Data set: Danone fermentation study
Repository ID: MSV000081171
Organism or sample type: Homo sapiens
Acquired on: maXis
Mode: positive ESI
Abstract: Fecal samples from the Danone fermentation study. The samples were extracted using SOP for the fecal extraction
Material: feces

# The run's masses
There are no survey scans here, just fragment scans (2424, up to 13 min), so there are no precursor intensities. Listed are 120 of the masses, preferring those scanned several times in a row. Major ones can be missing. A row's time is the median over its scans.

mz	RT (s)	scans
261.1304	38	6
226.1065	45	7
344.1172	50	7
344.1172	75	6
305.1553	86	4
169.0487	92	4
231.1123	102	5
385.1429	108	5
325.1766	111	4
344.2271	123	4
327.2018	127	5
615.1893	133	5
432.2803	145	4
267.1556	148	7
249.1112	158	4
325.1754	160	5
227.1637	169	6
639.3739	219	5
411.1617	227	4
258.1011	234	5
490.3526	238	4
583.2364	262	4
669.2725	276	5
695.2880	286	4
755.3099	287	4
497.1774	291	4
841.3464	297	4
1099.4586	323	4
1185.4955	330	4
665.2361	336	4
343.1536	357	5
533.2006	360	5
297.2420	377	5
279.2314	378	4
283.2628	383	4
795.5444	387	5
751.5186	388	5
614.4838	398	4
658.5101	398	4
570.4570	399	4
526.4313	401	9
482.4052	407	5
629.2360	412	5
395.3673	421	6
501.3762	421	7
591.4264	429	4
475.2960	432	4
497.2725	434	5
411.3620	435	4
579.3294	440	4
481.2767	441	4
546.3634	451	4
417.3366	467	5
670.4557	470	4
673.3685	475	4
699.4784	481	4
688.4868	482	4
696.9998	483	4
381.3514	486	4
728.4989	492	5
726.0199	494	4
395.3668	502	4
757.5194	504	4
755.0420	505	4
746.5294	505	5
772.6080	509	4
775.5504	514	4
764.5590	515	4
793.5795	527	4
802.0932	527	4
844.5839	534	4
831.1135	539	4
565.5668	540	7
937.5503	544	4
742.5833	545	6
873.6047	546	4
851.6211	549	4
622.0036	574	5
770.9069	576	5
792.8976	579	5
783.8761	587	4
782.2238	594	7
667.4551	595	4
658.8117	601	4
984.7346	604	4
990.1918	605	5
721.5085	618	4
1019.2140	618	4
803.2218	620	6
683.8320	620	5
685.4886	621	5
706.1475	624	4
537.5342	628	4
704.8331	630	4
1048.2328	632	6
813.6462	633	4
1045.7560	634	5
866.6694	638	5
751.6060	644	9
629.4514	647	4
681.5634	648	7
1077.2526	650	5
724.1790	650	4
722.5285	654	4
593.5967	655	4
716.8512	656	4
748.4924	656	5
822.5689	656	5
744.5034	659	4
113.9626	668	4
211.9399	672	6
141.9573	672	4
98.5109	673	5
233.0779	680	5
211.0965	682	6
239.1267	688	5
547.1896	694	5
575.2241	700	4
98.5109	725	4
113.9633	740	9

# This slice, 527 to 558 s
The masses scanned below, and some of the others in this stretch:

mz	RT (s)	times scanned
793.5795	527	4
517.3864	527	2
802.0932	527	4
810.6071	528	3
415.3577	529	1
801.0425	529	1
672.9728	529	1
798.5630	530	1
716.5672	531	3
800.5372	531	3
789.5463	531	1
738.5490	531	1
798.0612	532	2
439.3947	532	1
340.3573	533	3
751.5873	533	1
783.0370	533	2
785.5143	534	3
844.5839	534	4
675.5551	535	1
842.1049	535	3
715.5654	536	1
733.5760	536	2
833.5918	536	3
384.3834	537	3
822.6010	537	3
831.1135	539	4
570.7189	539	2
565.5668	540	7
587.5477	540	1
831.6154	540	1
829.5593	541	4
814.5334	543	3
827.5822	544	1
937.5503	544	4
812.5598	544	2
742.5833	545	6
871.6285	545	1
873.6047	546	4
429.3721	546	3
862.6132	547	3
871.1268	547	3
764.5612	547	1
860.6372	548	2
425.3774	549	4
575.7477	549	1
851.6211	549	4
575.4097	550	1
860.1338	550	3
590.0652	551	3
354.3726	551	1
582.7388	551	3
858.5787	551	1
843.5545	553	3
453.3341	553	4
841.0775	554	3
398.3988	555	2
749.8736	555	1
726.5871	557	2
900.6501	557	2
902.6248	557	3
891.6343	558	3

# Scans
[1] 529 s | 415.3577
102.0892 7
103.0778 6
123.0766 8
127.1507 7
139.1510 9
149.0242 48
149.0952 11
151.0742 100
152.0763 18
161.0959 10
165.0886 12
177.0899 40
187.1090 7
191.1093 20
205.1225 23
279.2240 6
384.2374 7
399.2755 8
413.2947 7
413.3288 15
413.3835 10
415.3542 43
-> Tentative composition C28H47O2+. Likely class: Prenol lipids.
Fragment ions: 149.0952 = C10H13O+; 151.0742 = C9H11O2+; 161.0959 = C11H13O+; 177.0899 = C11H13O2+; 205.1225 = C13H17O2+; 415.3542 = C28H47O2+ precursor
Structure candidates for C28H46O2 [M+H]+, most likely first: CC(C)=CCCC(C)CCCC(C)CCCC1(C)CCc2cc(O)c(C)c(C)c2O1 (14%); CC(=CCCC1(C)CCc2cc(O)c(C)c(C)c2O1)CCCC(C)CCCC(C)C (9%); CC(=CCCC(C)CCCC1(C)CCc2cc(O)c(C)c(C)c2O1)CCCC(C)C (8%); CC(C)=CCCC(C)CCCC(C)CCC1(C)CCc2c(C)c(O)c(C)c(C)c2O1 (7%); CC(=CCCC(C)CCCC1(C)CCc2c(C)c(O)cc(C)c2O1)CCCC(C)C (6%); not listed (56%)

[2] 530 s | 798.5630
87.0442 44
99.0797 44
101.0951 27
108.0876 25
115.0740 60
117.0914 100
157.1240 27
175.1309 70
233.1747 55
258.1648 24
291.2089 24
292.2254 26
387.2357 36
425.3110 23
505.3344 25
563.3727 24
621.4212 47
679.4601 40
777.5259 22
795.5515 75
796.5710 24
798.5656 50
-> Small ions: 117.0914 C6H13O2+, 87.0442 C4H7O2+.

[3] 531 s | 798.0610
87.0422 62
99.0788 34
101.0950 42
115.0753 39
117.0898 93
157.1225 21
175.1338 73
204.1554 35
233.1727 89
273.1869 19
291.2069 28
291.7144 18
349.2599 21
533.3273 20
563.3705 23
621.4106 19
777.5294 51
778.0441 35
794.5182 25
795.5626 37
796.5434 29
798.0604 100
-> Small ions: 157.1225 C9H17O2+, 115.0753 C6H11O2+.

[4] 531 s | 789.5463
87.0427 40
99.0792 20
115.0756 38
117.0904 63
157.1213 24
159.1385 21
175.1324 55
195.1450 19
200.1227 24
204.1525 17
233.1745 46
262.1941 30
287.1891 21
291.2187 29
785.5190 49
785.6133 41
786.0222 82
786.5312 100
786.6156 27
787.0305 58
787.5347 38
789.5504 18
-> Small ions: 159.1385 C9H19O2+, 115.0756 C6H11O2+.

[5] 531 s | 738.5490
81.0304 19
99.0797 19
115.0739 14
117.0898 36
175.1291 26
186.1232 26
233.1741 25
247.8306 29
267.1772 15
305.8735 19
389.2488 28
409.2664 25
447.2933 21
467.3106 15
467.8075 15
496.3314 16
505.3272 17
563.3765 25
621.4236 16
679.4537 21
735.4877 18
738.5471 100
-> Tentative composition C40H77NNaO9+. Another ion of the same compound would help confirm this.

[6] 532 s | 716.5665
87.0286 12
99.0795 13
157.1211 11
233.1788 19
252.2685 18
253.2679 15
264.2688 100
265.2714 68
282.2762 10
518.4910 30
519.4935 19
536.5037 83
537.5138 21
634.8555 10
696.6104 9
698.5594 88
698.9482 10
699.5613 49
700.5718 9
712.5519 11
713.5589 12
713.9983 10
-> C40H78NO9+; most likely C40H77NO9 as [M+H]+. No structure assigned. Likely class: Sphingolipids.
Fragment ions: 99.0795 = C6H11O+; 157.1211 = C9H17O2+; 252.2685 = C17H34N+; 264.2688 = C18H34N+; 518.4910 = C34H64NO2+ loss of C6H14O7; 519.4935 = C38H63+; 536.5037 = C34H66NO3+ loss of C6H12O6; 698.5594 = C40H76NO8+ loss of H2O

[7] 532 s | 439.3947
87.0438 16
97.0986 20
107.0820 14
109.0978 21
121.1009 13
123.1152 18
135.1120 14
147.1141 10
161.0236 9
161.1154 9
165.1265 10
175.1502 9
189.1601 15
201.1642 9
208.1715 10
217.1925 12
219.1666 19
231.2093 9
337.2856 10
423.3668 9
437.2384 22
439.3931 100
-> The ion is C31H51O+. A better scan would help confirm this.

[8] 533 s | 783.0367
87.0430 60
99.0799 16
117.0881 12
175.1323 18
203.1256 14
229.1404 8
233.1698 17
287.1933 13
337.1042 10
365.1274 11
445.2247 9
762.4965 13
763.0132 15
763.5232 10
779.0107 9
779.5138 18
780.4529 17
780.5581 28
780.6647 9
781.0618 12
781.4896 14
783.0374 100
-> Small ions: 87.0430 C4H7O2+.

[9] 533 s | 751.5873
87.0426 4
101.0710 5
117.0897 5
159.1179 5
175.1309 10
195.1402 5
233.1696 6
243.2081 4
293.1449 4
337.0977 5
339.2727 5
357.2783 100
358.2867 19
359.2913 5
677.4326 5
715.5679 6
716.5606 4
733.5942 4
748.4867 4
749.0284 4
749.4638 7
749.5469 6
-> C48H79O6+; most likely C48H78O6 as [M+H]+. No structure assigned. Likely class: Steroids and steroid derivatives.
Fragment ions: 357.2783 = C24H37O2+; 358.2867 = C24H38O2+•; 715.5679 = C48H75O4+ loss of 2 H2O
Structure candidates for C48H78O6 [M+H]+, most likely first: CC(CCC(=O)O)C1CCC2C3CCC4CC(OC(=O)CCC(C)C5CCC6C7C(O)CC8CC(O)CCC8(C)C7CCC56C)CCC4(C)C3CCC12C (21%); CC(CCC(=O)O)C1CCC2C3CCC4CC(OC(=O)CCC(C)C5CCC6C7CC(O)C8CC(O)CCC8(C)C7CCC56C)CCC4(C)C3CCC12C (4%); CC(CCC(=O)OC1CCC2(C)C(CCC3C2CC(O)C2(C)C(C(C)CCC(=O)O)CCC32)C1)C1CCC2C3CCC4CC(O)CCC4(C)C3CCC12C (3%); not listed (72%)

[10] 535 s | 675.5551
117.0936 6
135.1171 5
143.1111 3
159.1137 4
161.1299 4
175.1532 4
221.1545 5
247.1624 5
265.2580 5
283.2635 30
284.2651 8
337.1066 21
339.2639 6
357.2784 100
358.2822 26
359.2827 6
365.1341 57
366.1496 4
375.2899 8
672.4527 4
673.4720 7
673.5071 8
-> Tentative composition C42H75O6+.
Fragment ions: 135.1171 = C10H15+; 221.1545 = C14H21O2+; 283.2635 = C18H35O2+; 357.2784 = C24H37O2+; 375.2899 = C24H39O3+
Structure candidates for C42H74O6 [M+H]+, most likely first: CCCCCCC(O)CCCCCCCCCCC(=O)OC1CCC2(C)C(CCC3C2CC(O)C2(C)C(C(C)CCC(=O)O)CCC32)C1 (in silico) (7%); CCCCCCC(O)CCCCCCCCCCC(=O)OC1CCC2(C)C(C1)CC(O)C1C2CCC2(C)C(C(C)CCC(=O)O)CCC12 (in silico) (4%); not listed (89%)

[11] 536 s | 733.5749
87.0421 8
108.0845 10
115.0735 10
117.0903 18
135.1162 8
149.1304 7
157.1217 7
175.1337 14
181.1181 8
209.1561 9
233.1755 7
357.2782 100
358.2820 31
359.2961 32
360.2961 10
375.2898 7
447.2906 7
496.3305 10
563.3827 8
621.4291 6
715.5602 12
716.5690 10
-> Elutes with scan 9, and the two masses fit one molecule, C48H78O6, as [M+H]+ there and [M+H-H2O]+ here. The ion is then C48H77O5+.
Fragment ions: 117.0903 = C6H13O2+; 135.1162 = C10H15+; 157.1217 = C9H17O2+; 233.1755 = C12H25O4+; 357.2782 = C24H37O2+; 375.2898 = C24H39O3+; 447.2906 = C30H39O3+; 716.5690 = C48H76O4+•
Structure candidates for C48H76O5 [M+H]+, most likely first: CCC=CCC=CCC=CCC=CCC=CCCCCCCCC(=O)OC1CCC2(C)C(CCC3C2CC(O)C2(C)C(C(C)CCC(=O)O)CCC32)C1 (12%); not listed (88%)

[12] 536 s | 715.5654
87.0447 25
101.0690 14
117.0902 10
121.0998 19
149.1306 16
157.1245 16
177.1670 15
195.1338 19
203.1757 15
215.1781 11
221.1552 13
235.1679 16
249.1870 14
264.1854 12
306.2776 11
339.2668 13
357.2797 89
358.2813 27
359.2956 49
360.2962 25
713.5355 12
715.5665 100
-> Tentative composition C48H75O4+.

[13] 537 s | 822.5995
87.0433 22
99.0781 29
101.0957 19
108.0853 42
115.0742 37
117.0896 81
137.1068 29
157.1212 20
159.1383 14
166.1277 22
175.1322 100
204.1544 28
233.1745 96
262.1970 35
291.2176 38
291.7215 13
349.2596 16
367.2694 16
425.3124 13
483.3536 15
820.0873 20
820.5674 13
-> Small ions: 159.1383 C9H19O2+, 137.1068 C8H13N2+, 87.0433 C4H7O2+.

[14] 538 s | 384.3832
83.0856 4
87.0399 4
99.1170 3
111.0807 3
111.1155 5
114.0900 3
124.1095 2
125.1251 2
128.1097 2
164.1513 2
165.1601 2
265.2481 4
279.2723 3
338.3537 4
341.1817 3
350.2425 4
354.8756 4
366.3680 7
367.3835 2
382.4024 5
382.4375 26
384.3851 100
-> Tentative composition C24H50NO2+.

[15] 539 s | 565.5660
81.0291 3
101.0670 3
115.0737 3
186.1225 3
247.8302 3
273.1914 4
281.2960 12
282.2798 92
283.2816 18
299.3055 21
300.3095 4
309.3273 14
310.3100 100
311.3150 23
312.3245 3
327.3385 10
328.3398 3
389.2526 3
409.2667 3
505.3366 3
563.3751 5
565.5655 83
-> Likely N-[2-(hexadecanoylamino)ethyl]octadecanamide, CCCCCCCCCCCCCCCCCC(=O)NCCNC(=O)CCCCCCCCCCCCCCC or a close isomer (C36H72N2O2, [M+H]+).
Fragment ions: 281.2960 = C18H37N2+; 282.2798 = C18H36NO+; 299.3055 = C18H39N2O+; 309.3273 = C20H41N2+; 310.3100 = C20H40NO+; 565.5655 = C36H73N2O2+ precursor

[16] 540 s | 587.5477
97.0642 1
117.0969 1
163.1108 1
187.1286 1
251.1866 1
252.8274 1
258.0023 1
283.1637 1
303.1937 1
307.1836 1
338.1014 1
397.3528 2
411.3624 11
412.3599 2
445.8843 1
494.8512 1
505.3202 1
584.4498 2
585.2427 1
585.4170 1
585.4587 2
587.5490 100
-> Appears at about the same time as scan 15, and together they fit one molecule, C36H72N2O2, as [M+H]+ there and [M+Na]+ here. That would make the ion C36H72N2NaO2+.

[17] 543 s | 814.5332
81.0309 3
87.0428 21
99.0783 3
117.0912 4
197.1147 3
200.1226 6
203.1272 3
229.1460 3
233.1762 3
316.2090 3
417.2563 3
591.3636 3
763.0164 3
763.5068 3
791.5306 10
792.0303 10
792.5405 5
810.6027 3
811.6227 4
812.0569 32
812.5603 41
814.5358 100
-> Small ions: 117.0912 C6H13O2+.

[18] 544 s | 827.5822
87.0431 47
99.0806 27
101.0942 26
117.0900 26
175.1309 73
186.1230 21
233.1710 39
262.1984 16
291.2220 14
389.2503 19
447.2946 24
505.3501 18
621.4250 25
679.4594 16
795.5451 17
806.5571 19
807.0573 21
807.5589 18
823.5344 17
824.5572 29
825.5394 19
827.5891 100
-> Small ions: 99.0806 C6H11O+, 87.0431 C4H7O2+.

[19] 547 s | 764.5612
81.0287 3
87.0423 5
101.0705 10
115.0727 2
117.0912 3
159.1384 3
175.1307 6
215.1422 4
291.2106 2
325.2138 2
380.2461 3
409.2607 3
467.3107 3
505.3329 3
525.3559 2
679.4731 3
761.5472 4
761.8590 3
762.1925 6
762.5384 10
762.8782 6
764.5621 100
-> The ion is C42H79NNaO9+. Another ion of the same compound would help confirm this.

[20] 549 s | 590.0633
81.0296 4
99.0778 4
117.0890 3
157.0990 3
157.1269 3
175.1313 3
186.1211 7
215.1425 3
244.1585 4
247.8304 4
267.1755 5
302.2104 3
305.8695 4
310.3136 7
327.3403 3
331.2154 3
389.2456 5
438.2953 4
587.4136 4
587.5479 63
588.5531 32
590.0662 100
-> Reads as inorganic or metal-containing ion.

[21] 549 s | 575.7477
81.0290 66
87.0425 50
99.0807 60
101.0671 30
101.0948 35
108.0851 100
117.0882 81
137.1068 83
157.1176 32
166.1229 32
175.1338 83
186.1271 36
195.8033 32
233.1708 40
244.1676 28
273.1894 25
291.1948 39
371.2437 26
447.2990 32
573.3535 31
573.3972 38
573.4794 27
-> Small ions: 166.1229 C10H16NO+, 137.1068 C8H13N2+, 99.0807 C6H11O+.

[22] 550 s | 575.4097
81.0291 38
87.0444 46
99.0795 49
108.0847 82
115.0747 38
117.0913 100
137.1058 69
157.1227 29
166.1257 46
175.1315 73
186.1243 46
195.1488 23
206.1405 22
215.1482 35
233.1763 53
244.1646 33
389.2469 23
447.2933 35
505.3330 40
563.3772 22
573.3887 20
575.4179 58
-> Small ions: 157.1227 C9H17O2+, 117.0913 C6H13O2+, 87.0444 C4H7O2+.

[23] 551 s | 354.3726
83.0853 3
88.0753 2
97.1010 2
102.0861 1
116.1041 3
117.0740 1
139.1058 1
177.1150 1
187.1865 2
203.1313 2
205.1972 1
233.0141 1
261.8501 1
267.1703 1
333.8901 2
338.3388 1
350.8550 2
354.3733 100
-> Tentative composition C23H48NO+. A better scan would help confirm this.

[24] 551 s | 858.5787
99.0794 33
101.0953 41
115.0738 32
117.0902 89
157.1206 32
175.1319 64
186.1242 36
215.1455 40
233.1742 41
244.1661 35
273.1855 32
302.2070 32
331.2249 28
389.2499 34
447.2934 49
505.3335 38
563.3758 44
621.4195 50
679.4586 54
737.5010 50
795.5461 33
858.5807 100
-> Not annotated.

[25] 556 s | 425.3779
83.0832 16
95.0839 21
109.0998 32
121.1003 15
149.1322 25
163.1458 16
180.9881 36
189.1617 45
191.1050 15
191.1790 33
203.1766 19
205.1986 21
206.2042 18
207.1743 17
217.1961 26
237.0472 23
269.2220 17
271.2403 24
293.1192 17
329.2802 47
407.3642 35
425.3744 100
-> The ion is C30H49O+. Some main peaks are unassigned, so the spectrum may be mixed.

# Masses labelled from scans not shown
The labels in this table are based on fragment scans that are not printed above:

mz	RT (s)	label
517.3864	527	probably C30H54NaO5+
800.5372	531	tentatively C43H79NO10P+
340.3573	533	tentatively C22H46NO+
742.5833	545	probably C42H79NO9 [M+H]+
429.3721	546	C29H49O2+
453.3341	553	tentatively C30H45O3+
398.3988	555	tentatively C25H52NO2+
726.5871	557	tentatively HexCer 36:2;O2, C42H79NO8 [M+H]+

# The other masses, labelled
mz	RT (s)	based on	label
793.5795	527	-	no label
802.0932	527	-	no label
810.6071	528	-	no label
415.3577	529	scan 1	tentatively C28H47O2+
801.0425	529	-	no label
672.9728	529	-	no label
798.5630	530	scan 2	no label
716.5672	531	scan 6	probably C40H77NO9 [M+H]+
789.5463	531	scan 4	no label
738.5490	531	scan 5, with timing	probably [M+Na]+ of the molecule that gives 716.5672 (C40H77NO9)
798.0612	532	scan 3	no label
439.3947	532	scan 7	probably C31H51O+
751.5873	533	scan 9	probably C48H78O6 [M+H]+
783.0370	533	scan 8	no label
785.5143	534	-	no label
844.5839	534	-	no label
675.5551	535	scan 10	tentatively C42H75O6+
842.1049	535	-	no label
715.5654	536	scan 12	tentatively C48H75O4+
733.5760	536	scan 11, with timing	probably [M+H-H2O]+ of the molecule that gives 751.5873 (C48H78O6)
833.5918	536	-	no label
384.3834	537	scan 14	tentatively C24H50NO2+
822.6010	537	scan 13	no label
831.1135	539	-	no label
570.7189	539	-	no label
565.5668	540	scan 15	likely N-[2-(hexadecanoylamino)ethyl]octadecanamide or an isomer, C36H72N2O2 [M+H]+, usually a lab contaminant
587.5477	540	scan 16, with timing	probably [M+Na]+ of the molecule that gives 565.5668 (likely N-[2-(hexadecanoylamino)ethyl]octadecanamide or an isomer), usually a lab contaminant
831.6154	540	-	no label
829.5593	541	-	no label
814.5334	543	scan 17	no label
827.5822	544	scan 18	no label
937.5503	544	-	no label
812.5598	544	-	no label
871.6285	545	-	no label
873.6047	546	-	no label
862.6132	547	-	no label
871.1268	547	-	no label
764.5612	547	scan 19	probably C42H79NNaO9+
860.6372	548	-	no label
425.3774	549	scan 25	probably C30H49O+ (the spectrum may be mixed)
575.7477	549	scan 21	no label
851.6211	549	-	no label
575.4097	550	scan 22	no label
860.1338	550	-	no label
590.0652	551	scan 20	probably an inorganic or metal-containing ion
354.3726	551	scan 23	tentatively C23H48NO+
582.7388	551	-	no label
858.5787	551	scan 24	no label
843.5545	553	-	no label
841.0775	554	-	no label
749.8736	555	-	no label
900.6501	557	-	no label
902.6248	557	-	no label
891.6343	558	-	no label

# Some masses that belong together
- At 531 s, 2 masses probably come from one molecule, C40H77NO9: 716.5672 [M+H]+ and 738.5490 [M+Na]+.
- At 533 s, 2 masses probably come from one molecule, C48H78O6: 751.5873 [M+H]+ and 733.5760 [M+H-H2O]+.
- At 540 s, 2 masses probably come from one molecule, likely N-[2-(hexadecanoylamino)ethyl]octadecanamide or an isomer (C36H72N2O2), usually a lab contaminant: 565.5668 [M+H]+ and 587.5477 [M+Na]+.